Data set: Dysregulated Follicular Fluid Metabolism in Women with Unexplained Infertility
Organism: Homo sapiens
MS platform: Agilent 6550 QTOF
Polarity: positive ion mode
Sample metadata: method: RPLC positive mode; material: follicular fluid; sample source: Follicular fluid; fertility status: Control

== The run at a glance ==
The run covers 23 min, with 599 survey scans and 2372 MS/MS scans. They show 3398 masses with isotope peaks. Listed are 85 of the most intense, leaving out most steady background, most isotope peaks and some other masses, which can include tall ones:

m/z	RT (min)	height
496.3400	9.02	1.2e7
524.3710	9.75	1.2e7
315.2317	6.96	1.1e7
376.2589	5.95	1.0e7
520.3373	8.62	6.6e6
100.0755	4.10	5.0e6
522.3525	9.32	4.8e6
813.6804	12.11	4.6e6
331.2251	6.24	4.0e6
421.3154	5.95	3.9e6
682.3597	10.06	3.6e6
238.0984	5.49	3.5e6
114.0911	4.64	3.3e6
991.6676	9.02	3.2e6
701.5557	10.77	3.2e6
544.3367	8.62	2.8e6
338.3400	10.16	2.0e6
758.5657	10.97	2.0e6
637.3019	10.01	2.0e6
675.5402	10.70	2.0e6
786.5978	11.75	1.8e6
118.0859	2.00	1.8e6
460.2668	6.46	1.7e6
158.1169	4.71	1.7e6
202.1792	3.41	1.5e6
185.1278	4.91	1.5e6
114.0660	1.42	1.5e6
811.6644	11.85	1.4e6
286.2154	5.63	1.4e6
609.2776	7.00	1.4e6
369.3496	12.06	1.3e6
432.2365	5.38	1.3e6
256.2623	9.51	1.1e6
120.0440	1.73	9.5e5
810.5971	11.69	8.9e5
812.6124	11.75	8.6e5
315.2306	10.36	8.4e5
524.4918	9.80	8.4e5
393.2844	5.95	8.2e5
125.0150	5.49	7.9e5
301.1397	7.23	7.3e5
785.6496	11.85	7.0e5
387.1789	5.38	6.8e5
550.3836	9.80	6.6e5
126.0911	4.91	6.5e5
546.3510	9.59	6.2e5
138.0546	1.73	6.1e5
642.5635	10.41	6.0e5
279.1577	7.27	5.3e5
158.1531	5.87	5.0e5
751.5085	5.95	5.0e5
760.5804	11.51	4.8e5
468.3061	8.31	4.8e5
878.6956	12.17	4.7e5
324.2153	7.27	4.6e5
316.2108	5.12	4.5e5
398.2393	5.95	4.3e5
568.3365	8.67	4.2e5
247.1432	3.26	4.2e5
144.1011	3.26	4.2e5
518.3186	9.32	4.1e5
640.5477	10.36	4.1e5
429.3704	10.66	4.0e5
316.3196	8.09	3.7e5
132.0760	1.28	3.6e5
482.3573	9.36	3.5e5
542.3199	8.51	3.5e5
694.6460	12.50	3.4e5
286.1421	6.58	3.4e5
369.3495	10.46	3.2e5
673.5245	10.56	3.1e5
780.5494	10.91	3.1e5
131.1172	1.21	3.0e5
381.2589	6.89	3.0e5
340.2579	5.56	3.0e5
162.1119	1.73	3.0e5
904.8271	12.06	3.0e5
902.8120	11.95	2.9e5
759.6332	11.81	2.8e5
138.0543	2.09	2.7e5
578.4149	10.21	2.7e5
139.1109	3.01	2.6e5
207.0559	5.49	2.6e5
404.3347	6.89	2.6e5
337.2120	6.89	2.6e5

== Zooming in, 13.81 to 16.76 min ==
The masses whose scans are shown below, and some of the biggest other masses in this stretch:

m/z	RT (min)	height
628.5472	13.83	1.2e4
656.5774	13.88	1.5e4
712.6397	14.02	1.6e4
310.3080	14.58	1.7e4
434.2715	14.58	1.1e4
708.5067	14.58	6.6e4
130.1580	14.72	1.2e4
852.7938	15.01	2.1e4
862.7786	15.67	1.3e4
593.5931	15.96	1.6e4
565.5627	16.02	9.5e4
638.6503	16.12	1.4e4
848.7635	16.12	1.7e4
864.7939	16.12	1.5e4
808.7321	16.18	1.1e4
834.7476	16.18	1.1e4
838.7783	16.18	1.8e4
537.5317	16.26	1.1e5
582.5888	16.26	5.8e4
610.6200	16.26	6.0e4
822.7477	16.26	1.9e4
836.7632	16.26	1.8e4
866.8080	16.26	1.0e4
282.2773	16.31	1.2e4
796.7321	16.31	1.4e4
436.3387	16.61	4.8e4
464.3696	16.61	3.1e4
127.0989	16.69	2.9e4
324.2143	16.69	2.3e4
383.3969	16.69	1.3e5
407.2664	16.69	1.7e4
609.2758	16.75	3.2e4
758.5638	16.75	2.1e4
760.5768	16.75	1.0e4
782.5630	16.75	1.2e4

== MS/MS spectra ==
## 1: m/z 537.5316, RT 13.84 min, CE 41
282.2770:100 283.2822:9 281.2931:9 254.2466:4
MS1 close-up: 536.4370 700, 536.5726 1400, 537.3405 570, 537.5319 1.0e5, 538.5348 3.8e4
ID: [M+H]+ of C34H68N2O2; a weak lead is N-[2-(hexadecanoylamino)ethyl]hexadecanamide, CCCCCCCCCCCCCCCC(=O)NCCNC(=O)CCCCCCCCCCCCCCC or something close to it. Estimated probability 0.50.
Peaks:
  282.2770 C18H36NO+
  281.2931 C18H37N2+

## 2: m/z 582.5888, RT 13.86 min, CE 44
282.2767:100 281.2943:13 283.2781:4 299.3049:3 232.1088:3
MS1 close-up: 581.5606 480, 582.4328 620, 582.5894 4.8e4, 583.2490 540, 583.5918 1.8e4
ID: Ion formula probably C36H76N3O2+. Estimated probability 0.51.
Peaks:
  282.2767 C18H36NO+
  281.2943 C18H37N2+
Ranked candidates for C36H72N2O2 [M+NH4]+:
  0.43 N-[2-(hexadecanoylamino)ethyl]octadecanamide, CCCCCCCCCCCCCCCCCC(=O)NCCNC(=O)CCCCCCCCCCCCCCC
  0.57 not listed

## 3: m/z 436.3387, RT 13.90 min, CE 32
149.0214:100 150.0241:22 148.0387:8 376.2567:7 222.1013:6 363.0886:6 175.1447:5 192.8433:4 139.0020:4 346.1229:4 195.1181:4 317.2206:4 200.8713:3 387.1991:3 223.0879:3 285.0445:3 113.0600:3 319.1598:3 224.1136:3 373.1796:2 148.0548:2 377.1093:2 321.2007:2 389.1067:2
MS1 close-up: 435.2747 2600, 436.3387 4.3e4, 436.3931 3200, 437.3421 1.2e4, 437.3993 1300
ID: Ion formula probably C26H46NO4+. Estimated probability 0.63. Class: Benzene and substituted derivatives.
Peaks:
  149.0214 C8H5O3+

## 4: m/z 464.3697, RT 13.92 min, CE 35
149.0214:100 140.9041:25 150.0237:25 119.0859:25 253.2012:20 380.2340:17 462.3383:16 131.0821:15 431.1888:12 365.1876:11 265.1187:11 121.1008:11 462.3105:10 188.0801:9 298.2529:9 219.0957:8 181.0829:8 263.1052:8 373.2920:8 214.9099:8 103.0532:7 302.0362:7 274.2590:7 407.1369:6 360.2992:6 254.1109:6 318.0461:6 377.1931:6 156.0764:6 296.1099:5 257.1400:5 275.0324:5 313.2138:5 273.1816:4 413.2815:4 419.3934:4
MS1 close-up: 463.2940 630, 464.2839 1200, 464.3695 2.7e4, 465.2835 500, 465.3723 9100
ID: Ion formula probably C28H50NO4+.

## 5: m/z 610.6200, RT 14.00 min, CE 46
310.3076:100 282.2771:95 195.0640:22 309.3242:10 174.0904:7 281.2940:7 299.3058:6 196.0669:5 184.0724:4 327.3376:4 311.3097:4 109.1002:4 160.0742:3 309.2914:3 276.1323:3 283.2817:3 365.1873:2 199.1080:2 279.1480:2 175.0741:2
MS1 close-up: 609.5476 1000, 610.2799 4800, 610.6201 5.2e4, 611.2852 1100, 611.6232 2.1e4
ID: Ion formula probably C38H80N3O2+. This ion alone may not settle the call. Estimated probability 0.88.
Peaks:
  310.3076 C20H40NO+
  309.3242 C20H41N2+
  282.2771 C18H36NO+
  281.2940 C18H37N2+

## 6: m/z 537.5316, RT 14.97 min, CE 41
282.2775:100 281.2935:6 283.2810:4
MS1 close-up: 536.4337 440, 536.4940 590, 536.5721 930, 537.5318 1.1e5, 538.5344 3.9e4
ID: [M+H]+ of C34H68N2O2; a weak lead is N-[2-(hexadecanoylamino)ethyl]hexadecanamide, CCCCCCCCCCCCCCCC(=O)NCCNC(=O)CCCCCCCCCCCCCCC or something close to it. Estimated probability 0.67. Class: Fatty Acyls.
Peaks:
  282.2775 C18H36NO+
  281.2935 C18H37N2+

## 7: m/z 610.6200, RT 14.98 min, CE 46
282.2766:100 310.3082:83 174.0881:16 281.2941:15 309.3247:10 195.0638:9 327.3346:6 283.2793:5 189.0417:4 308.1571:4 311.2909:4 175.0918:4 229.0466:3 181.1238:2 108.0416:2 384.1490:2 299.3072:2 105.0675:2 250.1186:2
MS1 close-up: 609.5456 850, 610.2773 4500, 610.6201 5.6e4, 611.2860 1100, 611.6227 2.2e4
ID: Ion formula probably C38H80N3O2+. This ion alone may not settle the call. Estimated probability 0.84.
Peaks:
  327.3346 C20H43N2O+
  310.3082 C20H40NO+
  309.3247 C20H41N2+
  282.2766 C18H36NO+
  281.2941 C18H37N2+

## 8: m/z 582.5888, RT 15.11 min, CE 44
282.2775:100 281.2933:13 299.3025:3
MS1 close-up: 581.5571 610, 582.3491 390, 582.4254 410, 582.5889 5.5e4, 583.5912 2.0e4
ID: Ion formula probably C36H76N3O2+. Estimated probability 0.51.
Peaks:
  282.2775 C18H36NO+
  281.2933 C18H37N2+
Ranked candidates for C36H72N2O2 [M+NH4]+:
  0.43 N-[2-(hexadecanoylamino)ethyl]octadecanamide, CCCCCCCCCCCCCCCCCC(=O)NCCNC(=O)CCCCCCCCCCCCCCC
  0.57 not listed

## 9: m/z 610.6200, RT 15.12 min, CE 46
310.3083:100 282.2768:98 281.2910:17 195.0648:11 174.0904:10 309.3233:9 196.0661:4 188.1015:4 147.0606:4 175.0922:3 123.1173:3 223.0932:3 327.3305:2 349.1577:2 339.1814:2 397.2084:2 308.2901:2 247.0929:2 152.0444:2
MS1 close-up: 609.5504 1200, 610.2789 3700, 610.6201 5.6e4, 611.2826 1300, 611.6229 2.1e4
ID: Ion formula probably C38H80N3O2+. This ion alone may not settle the call. Estimated probability 0.86.
Peaks:
  310.3083 C20H40NO+
  309.3233 C20H41N2+
  282.2768 C18H36NO+

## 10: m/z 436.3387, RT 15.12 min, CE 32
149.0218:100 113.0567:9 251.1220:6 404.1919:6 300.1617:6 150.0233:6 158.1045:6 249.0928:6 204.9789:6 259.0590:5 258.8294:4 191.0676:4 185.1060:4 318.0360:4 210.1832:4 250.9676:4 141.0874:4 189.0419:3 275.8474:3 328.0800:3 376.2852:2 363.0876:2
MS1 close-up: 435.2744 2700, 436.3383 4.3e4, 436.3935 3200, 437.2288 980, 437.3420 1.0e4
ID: Ion formula probably C26H46NO4+. Estimated probability 0.60. Class: Benzene and substituted derivatives.
Peaks:
  149.0218 C8H5O3+

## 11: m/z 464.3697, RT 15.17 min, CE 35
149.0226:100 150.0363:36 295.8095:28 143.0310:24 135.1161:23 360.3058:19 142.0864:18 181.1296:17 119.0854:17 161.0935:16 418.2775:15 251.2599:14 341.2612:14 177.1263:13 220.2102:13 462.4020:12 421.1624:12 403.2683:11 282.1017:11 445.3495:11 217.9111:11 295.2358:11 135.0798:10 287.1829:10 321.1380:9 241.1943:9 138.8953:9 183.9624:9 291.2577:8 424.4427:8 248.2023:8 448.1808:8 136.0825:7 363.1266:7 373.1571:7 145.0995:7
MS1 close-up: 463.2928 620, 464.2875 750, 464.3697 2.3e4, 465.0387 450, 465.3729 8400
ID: Ion formula probably C28H50NO4+. Much of the strong signal is not assigned to this ion.

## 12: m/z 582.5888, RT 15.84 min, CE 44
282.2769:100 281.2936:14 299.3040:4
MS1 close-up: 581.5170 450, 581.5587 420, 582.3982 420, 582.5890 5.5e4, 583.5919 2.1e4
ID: Ion formula probably C36H76N3O2+. Estimated probability 0.51.
Peaks:
  282.2769 C18H36NO+
  281.2936 C18H37N2+
Ranked candidates for C36H72N2O2 [M+NH4]+:
  0.43 N-[2-(hexadecanoylamino)ethyl]octadecanamide, CCCCCCCCCCCCCCCCCC(=O)NCCNC(=O)CCCCCCCCCCCCCCC
  0.57 not listed

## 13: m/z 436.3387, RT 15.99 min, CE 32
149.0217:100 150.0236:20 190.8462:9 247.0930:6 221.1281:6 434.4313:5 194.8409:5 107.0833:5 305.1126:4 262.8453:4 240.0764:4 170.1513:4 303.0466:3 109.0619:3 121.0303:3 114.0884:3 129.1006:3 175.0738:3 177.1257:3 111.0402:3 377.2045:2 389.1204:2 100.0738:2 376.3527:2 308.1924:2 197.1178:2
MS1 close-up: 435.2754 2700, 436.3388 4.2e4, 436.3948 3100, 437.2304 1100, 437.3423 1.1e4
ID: Ion formula probably C26H46NO4+. Estimated probability 0.66. Class: Benzene and substituted derivatives.
Peaks:
  149.0217 C8H5O3+

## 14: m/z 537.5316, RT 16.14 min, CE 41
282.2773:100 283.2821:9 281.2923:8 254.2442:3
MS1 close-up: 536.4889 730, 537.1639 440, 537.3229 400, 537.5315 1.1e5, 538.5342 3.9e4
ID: [M+H]+ of C34H68N2O2; a weak lead is N-[2-(hexadecanoylamino)ethyl]hexadecanamide, CCCCCCCCCCCCCCCC(=O)NCCNC(=O)CCCCCCCCCCCCCCC or something close to it. Estimated probability 0.66.
Peaks:
  282.2773 C18H36NO+
  281.2923 C18H37N2+

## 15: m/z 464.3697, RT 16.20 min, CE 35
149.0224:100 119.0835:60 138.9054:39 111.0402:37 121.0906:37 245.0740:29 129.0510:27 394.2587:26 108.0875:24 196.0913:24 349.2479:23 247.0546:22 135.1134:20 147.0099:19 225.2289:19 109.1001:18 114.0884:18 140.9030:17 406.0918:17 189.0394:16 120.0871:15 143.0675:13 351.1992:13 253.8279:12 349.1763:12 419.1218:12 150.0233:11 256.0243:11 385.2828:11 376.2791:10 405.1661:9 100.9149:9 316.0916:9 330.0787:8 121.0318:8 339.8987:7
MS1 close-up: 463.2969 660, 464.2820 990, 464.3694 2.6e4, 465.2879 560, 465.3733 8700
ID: Ion formula probably C28H50NO4+. Much of the strong signal is not assigned to this ion.

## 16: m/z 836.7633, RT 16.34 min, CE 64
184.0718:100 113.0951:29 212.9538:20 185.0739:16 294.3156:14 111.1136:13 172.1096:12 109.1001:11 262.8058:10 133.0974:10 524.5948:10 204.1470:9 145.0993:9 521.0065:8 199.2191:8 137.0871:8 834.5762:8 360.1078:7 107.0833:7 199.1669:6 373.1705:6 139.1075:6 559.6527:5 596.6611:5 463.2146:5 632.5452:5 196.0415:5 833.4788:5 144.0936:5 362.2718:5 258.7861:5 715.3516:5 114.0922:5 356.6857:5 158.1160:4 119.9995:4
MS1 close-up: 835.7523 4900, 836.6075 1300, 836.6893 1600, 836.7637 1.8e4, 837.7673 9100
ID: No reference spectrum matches. Formula: undetermined. By mass alone: 145.0993 C11H13+, 109.1001 C8H13+.

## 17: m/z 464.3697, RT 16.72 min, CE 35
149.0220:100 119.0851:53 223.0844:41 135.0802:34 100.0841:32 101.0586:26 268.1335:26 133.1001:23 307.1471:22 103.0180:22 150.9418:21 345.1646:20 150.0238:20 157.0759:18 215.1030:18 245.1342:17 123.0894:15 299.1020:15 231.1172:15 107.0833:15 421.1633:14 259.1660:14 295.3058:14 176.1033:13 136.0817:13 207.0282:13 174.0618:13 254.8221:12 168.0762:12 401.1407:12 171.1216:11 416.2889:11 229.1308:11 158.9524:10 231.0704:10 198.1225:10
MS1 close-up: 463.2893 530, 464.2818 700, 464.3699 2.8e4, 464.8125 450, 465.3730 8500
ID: Ion formula probably C28H50NO4+.

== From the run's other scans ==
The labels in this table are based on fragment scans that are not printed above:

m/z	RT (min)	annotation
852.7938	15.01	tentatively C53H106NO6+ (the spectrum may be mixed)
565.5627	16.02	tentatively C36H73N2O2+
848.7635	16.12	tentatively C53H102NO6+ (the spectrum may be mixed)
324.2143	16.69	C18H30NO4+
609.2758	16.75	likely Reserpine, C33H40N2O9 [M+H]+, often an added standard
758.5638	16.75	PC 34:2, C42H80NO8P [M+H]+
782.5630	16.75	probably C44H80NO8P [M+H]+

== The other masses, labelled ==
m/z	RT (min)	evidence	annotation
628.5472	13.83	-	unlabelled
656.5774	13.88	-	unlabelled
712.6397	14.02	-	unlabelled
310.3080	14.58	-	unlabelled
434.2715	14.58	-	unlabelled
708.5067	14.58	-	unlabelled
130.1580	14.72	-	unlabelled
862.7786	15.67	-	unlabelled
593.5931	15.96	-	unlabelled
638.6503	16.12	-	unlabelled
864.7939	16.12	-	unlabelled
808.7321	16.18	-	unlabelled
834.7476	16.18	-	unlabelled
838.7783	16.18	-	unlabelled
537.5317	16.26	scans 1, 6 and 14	tentatively N-[2-(hexadecanoylamino)ethyl]hexadecanamide or an isomer, C34H68N2O2 [M+H]+, usually a lab contaminant
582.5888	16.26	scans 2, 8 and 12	tentatively C36H76N3O2+
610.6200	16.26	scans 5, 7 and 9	tentatively C38H80N3O2+
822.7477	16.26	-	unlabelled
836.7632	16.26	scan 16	unlabelled
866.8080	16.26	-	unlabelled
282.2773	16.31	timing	probably an in-source fragment of the molecule that gives 537.5317 (tentatively N-[2-(hexadecanoylamino)ethyl]hexadecanamide or an isomer), usually a lab contaminant
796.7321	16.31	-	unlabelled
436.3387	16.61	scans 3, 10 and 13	tentatively C26H46NO4+
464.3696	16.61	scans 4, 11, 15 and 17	tentatively C28H50NO4+
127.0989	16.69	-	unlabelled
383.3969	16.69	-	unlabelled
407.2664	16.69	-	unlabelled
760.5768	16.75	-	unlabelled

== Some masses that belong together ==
- At 16.26 min, 2 masses probably come from one molecule, tentatively N-[2-(hexadecanoylamino)ethyl]hexadecanamide or an isomer (C34H68N2O2), usually a lab contaminant: 537.5317 [M+H]+ and 282.2773 fragment.